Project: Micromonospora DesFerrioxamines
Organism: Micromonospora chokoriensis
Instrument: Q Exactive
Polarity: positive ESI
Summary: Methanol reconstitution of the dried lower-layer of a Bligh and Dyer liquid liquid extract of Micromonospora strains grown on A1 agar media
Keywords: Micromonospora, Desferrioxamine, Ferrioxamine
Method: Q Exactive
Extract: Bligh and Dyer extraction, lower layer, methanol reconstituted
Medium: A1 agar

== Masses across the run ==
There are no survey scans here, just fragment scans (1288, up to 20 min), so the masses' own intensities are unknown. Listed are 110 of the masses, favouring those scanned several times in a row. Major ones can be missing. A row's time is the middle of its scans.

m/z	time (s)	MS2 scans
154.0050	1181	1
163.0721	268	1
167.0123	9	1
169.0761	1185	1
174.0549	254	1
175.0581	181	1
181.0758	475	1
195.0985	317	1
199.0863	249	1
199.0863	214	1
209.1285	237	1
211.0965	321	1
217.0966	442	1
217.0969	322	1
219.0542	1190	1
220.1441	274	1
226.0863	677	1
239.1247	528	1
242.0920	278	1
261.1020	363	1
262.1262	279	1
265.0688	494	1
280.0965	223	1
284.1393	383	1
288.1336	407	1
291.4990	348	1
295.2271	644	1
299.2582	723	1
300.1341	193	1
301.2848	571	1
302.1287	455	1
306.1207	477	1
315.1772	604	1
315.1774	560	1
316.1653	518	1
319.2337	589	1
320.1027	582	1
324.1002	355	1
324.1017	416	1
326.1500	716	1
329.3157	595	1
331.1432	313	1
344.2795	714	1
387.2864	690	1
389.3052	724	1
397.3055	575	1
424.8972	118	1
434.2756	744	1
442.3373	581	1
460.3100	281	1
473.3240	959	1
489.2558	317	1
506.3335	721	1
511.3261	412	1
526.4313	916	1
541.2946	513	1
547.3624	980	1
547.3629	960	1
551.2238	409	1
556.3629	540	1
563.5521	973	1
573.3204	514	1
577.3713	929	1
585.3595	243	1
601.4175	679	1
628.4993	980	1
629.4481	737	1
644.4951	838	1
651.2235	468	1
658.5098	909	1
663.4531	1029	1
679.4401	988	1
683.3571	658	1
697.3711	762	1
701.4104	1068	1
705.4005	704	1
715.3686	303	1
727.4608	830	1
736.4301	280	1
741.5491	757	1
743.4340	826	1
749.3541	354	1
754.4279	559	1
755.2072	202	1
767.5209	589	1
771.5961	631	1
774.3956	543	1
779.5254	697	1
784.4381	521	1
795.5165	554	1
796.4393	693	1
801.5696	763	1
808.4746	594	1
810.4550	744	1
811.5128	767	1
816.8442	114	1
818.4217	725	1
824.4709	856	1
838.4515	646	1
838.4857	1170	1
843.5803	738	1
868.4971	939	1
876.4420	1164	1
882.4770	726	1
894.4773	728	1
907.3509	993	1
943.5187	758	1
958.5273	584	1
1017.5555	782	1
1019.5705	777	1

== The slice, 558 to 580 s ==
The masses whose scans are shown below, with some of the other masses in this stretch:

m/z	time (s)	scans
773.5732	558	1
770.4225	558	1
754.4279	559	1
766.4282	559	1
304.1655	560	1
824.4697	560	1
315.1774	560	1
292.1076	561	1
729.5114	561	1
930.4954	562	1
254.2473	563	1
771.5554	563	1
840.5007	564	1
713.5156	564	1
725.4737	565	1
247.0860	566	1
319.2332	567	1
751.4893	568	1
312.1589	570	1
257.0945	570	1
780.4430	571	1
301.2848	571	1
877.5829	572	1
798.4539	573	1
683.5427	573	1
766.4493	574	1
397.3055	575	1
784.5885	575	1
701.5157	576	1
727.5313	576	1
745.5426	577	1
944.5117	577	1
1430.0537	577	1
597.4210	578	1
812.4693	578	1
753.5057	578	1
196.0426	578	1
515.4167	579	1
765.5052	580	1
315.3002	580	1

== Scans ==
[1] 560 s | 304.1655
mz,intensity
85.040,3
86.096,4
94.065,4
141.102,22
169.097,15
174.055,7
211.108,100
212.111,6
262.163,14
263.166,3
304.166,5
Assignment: C16H22N3O3+; most likely C16H21N3O3 as [M+H]+. No structure assigned. Class: Carboxylic acids and derivatives.
Chance of each structure for C16H21N3O3 [M+H]+:
16% CC(C)CC1NC(=O)C(CC(=O)Nc2ccccc2)NC1=O (in silico)
84% not listed
Assigned peaks:
86.096 = C5H12N+
141.102 = C7H13N2O+ loss of C9H9NO2
169.097 = C8H13N2O2+ loss of C8H9NO
174.055 = C10H8NO2+ loss of C6H14N2O
211.108 = C10H15N2O3+ loss of C6H7N
304.166 = precursor

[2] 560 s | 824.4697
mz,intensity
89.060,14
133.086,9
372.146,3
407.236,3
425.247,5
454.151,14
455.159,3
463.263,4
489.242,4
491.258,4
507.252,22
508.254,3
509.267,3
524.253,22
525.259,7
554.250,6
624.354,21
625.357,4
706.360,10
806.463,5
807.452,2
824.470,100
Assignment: Fragments with one fitting formula: 133.086 C6H13O3+, 89.060 C4H9O2+. Commonly read as 133.086 (polyethylene glycol unit), 89.060 (polyethylene glycol unit), though other structures fit.

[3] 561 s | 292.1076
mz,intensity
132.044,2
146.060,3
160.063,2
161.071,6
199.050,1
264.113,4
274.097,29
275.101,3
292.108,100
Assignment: C17H14N3O2+; most likely C17H13N3O2 as [M+H]+. No structure assigned. Class: Diazanaphthalenes.
Chance of each structure for C17H13N3O2 [M+H]+:
16% O=C1Nc2ccccc2C1Cc1nc2ccccc2c(=O)[nH]1 (in silico)
5% O=c1c2ccccc2nc2n1C1Nc3ccccc3C1(O)C2
79% not listed
Assigned peaks:
132.044 = C8H6NO+ loss of C9H8N2O
146.060 = C9H8NO+ loss of C8H6N2O
161.071 = C9H9N2O+ loss of C8H5NO
264.113 = C16H14N3O+ loss of CO
274.097 = C17H12N3O+ loss of H2O
292.108 = precursor

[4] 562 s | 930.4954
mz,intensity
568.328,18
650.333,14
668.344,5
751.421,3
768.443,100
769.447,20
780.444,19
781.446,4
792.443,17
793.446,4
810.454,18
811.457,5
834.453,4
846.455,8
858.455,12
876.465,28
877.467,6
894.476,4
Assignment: Neutral losses: 3 H2O to 876.465, C6H10O5 to 768.443.

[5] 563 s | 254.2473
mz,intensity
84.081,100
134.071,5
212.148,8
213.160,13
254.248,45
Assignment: Tentative composition C16H32NO+.
Assigned peaks:
84.081 = C5H10N+ loss of C11H22O
254.248 = precursor

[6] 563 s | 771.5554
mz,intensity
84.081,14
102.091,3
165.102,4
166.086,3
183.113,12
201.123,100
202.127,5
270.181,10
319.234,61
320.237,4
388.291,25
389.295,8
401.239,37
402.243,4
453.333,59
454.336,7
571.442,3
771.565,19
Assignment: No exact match. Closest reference: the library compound, CCCCCCCCCCCCCC(=O)N(O)CCCCCNC(=O)CCC(=O)N(O)CCCCCNC(=O)CCC(=O)N(O)CCCCCN ([M+H]+ 729.5484), shifted by +42.0106 (+C2H2O). 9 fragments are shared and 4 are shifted. Ion C39H75N6O9+, neutral C39H74N6O9. The scaffold is a hypothesis.
Assigned peaks:
165.102 = C9H13N2O+
183.113 = C9H15N2O2+
201.123 = C9H17N2O3+
401.239 = C18H33N4O6+
453.333 = C25H45N2O5+
771.565 = precursor

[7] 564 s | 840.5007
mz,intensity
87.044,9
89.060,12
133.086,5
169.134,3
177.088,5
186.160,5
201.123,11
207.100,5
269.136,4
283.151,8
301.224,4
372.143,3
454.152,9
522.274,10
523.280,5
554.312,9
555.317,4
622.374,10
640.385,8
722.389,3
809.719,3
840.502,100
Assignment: Fragments with one fitting formula: 169.134 C9H17N2O+, 133.086 C6H13O3+, 89.060 C4H9O2+, 87.044 C4H7O2+. Commonly read as 133.086 (polyethylene glycol unit), 89.060 (polyethylene glycol unit), though other structures fit.

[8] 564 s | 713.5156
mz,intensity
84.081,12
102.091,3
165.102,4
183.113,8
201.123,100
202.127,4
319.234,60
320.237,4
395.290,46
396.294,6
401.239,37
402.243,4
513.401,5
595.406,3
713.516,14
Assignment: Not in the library, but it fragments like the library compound (CCCCCCCCCCCCCC(=O)N(O)CCCCCNC(=O)CCC(=O)N(O)CCCCCNC(=O)CCC(=O)N(O)CCCCCN) offset by -16.0313 = -CH4. (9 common, 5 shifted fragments) Formula C36H68N6O8, [M+H]+. The formula is firmer than the structure.
Assigned peaks:
165.102 = C9H13N2O+
183.113 = C9H15N2O2+
201.123 = C9H17N2O3+
395.290 = C22H39N2O4+
401.239 = C18H33N4O6+
513.401 = C27H53N4O5+
595.406 = C31H55N4O7+ loss of C5H14N2O
713.516 = precursor

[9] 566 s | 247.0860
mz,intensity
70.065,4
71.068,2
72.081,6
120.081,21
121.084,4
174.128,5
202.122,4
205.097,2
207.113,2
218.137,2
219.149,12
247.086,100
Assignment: Fragments with one fitting formula: 120.081 C8H10N+, 72.081 C4H10N+, 70.065 C4H8N+. Commonly read as 120.081 (phenylalanine immonium), 70.065 (proline immonium), though other structures fit.

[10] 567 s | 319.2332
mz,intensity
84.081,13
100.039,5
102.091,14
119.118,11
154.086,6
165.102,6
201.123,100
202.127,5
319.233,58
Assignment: C14H31N4O4+; most likely C14H30N4O4 as [M+H]+. No structure assigned.
Chance of each structure for C14H30N4O4 [M+H]+:
17% NCCCCCN(O)C(=O)CCC(=O)NCCCCCNO (in silico)
4% NCCCCCN(O)C(=O)CCC(=O)N(O)CCCCCN (in silico)
79% not listed
Assigned peaks:
84.081 = C5H10N+
100.039 = C4H6NO2+
102.091 = C5H12NO+
119.118 = C5H15N2O+
154.086 = C8H12NO2+
165.102 = C9H13N2O+
201.123 = C9H17N2O3+ loss of C5H14N2O
319.233 = precursor

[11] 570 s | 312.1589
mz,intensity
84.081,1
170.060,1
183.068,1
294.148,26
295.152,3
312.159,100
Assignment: C19H22NO3+; most likely C19H21NO3 as [M+H]+. No structure assigned.
Assigned peaks:
170.060 = C11H8NO+ loss of C8H14O2
294.148 = C19H20NO2+ loss of H2O
312.159 = precursor

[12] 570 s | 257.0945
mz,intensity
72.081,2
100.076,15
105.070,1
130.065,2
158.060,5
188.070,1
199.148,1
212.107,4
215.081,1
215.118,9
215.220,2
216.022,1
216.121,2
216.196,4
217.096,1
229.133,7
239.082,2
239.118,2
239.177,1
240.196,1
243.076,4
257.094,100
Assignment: Fragments with one fitting formula: 105.070 C8H9+, 72.081 C4H10N+.

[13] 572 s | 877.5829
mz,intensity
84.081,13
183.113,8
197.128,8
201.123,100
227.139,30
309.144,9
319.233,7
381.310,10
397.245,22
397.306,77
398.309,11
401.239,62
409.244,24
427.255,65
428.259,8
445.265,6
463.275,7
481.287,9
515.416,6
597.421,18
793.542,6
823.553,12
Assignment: Neutral losses: 3 H2O to 823.553. Fragments with one fitting formula: 84.081 C5H10N+.

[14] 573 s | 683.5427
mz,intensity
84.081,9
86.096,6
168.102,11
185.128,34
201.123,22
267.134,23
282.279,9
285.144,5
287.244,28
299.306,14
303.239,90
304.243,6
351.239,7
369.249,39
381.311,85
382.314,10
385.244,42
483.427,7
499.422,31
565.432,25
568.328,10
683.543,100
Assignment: Fragments with one fitting formula: 86.096 C5H12N+, 84.081 C5H10N+.

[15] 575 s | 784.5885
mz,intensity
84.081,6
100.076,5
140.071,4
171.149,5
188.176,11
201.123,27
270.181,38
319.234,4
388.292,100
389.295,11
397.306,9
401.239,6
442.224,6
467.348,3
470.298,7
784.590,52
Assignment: Fragments with one fitting formula: 100.076 C5H10NO+, 84.081 C5H10N+.

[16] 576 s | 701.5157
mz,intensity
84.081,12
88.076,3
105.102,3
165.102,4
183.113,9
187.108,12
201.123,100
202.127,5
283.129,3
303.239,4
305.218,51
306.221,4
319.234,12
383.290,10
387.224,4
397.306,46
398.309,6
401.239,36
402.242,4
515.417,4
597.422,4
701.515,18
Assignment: C35H69N6O8+; most likely C35H68N6O8 as [M+H]+. No structure assigned. Class: Fatty Acyls.
Chance of each structure for C35H68N6O8 [M+H]+:
12% CC(C)CCCCCCCCC(=O)N(O)CCCCCNC(=O)CCC(=O)N(O)CCCCCNC(=O)CCC(=O)N(O)CCCCCN (in silico)
7% CCCCCCCCCCCC(=O)N(O)CCCCCNC(=O)CCC(=O)N(O)CCCCCNC(=O)CCC(=O)N(O)CCCCCN (in silico)
81% not listed
Assigned peaks:
84.081 = C5H10N+
165.102 = C9H13N2O+
183.113 = C9H15N2O2+
187.108 = C8H15N2O3+
201.123 = C9H17N2O3+
305.218 = C13H29N4O4+
319.234 = C14H31N4O4+
387.224 = C17H31N4O6+
397.306 = C22H41N2O4+
401.239 = C18H33N4O6+
701.515 = precursor

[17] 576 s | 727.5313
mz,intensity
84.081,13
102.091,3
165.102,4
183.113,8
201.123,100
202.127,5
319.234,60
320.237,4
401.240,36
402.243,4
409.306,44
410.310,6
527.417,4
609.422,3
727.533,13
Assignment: Level 3: related to the [M+H]+ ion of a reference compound, CCCCCCCCCCCCCC(=O)N(O)CCCCCNC(=O)CCC(=O)N(O)CCCCCNC(=O)CCC(=O)N(O)CCCCCN, with -H2 (-2.0157 Da). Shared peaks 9, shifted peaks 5. Formula C37H70N6O8, [M+H]+. Probably two fewer hydrogens (one more ring or double bond); the site is not known. Treat the relationship as a lead only.
Assigned peaks:
165.102 = C9H13N2O+
183.113 = C9H15N2O2+
201.123 = C9H17N2O3+
401.240 = C18H33N4O6+
409.306 = C23H41N2O4+
527.417 = C28H55N4O5+
609.422 = C32H57N4O7+ loss of C5H14N2O
727.533 = precursor

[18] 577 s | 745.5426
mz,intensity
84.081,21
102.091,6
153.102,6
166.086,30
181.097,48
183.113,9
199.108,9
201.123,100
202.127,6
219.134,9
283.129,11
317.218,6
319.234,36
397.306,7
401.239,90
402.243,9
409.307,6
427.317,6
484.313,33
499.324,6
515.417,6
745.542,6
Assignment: Tentative composition C37H73N6O9+.
Assigned peaks:
84.081 = C5H10N+
102.091 = C5H12NO+
153.102 = C8H13N2O+
166.086 = C9H12NO2+
181.097 = C9H13N2O2+
183.113 = C9H15N2O2+
199.108 = C9H15N2O3+
201.123 = C9H17N2O3+
219.134 = C9H19N2O4+
317.218 = C14H29N4O4+
319.234 = C14H31N4O4+
401.239 = C18H33N4O6+
427.317 = C23H43N2O5+
484.313 = C23H42N5O6+
515.417 = C27H55N4O5+
745.542 = precursor

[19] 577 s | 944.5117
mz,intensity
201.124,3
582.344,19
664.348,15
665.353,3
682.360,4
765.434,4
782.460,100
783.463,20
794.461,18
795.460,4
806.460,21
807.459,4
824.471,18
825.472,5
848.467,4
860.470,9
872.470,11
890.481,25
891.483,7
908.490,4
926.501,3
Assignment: Neutral losses: 3 H2O to 890.481, C6H10O5 to 782.460.

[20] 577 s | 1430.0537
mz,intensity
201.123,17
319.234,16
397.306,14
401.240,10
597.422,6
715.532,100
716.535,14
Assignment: Composition C72H141N12O16+; not identified further. This ion alone may not settle the call. Some main peaks are unassigned, so the spectrum may be mixed.

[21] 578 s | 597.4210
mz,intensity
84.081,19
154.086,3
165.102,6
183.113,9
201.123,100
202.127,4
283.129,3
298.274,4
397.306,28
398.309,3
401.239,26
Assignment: Tentative composition C31H57N4O7+.
Assigned peaks:
84.081 = C5H10N+
165.102 = C9H13N2O+
183.113 = C9H15N2O2+
201.123 = C9H17N2O3+
298.274 = C18H36NO2+
397.306 = C22H41N2O4+
401.239 = C18H33N4O6+ loss of C13H24O

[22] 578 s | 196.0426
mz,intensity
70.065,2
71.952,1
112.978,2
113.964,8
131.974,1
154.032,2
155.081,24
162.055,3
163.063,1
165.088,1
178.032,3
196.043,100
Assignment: Neutral losses: H2O to 178.032, H2S to 162.055. Fragments with one fitting formula: 70.065 C4H8N+.

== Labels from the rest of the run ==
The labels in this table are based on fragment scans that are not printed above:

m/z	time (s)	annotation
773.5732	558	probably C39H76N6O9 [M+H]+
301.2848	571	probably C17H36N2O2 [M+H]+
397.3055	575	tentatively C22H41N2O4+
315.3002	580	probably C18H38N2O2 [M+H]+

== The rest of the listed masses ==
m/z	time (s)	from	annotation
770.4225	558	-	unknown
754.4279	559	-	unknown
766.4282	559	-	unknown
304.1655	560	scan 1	probably C16H21N3O3 [M+H]+
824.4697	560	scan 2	unknown
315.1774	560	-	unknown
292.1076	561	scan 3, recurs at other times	probably C17H13N3O2 [M+H]+ (perhaps background, or a peak's tail)
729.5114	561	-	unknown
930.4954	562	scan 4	unknown
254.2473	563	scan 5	tentatively C16H32NO+
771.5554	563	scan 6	probably C39H74N6O9 [M+H]+
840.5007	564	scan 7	unknown
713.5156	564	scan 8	probably C36H68N6O8 [M+H]+
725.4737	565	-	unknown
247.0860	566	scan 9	unknown
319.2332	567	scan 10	probably C14H30N4O4 [M+H]+
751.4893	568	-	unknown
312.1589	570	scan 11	probably C19H21NO3 [M+H]+
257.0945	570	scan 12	unknown
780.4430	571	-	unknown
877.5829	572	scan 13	unknown
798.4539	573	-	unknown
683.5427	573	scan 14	unknown
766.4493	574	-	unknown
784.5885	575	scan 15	unknown
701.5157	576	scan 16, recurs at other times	probably C35H68N6O8 [M+H]+ (perhaps background, or a peak's tail)
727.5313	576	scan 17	probably C37H70N6O8 [M+H]+
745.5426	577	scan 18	tentatively C37H73N6O9+
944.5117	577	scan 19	unknown
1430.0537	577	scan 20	probably C72H141N12O16+ (the spectrum may be mixed)
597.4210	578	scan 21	tentatively C31H57N4O7+
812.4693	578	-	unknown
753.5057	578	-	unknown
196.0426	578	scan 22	unknown
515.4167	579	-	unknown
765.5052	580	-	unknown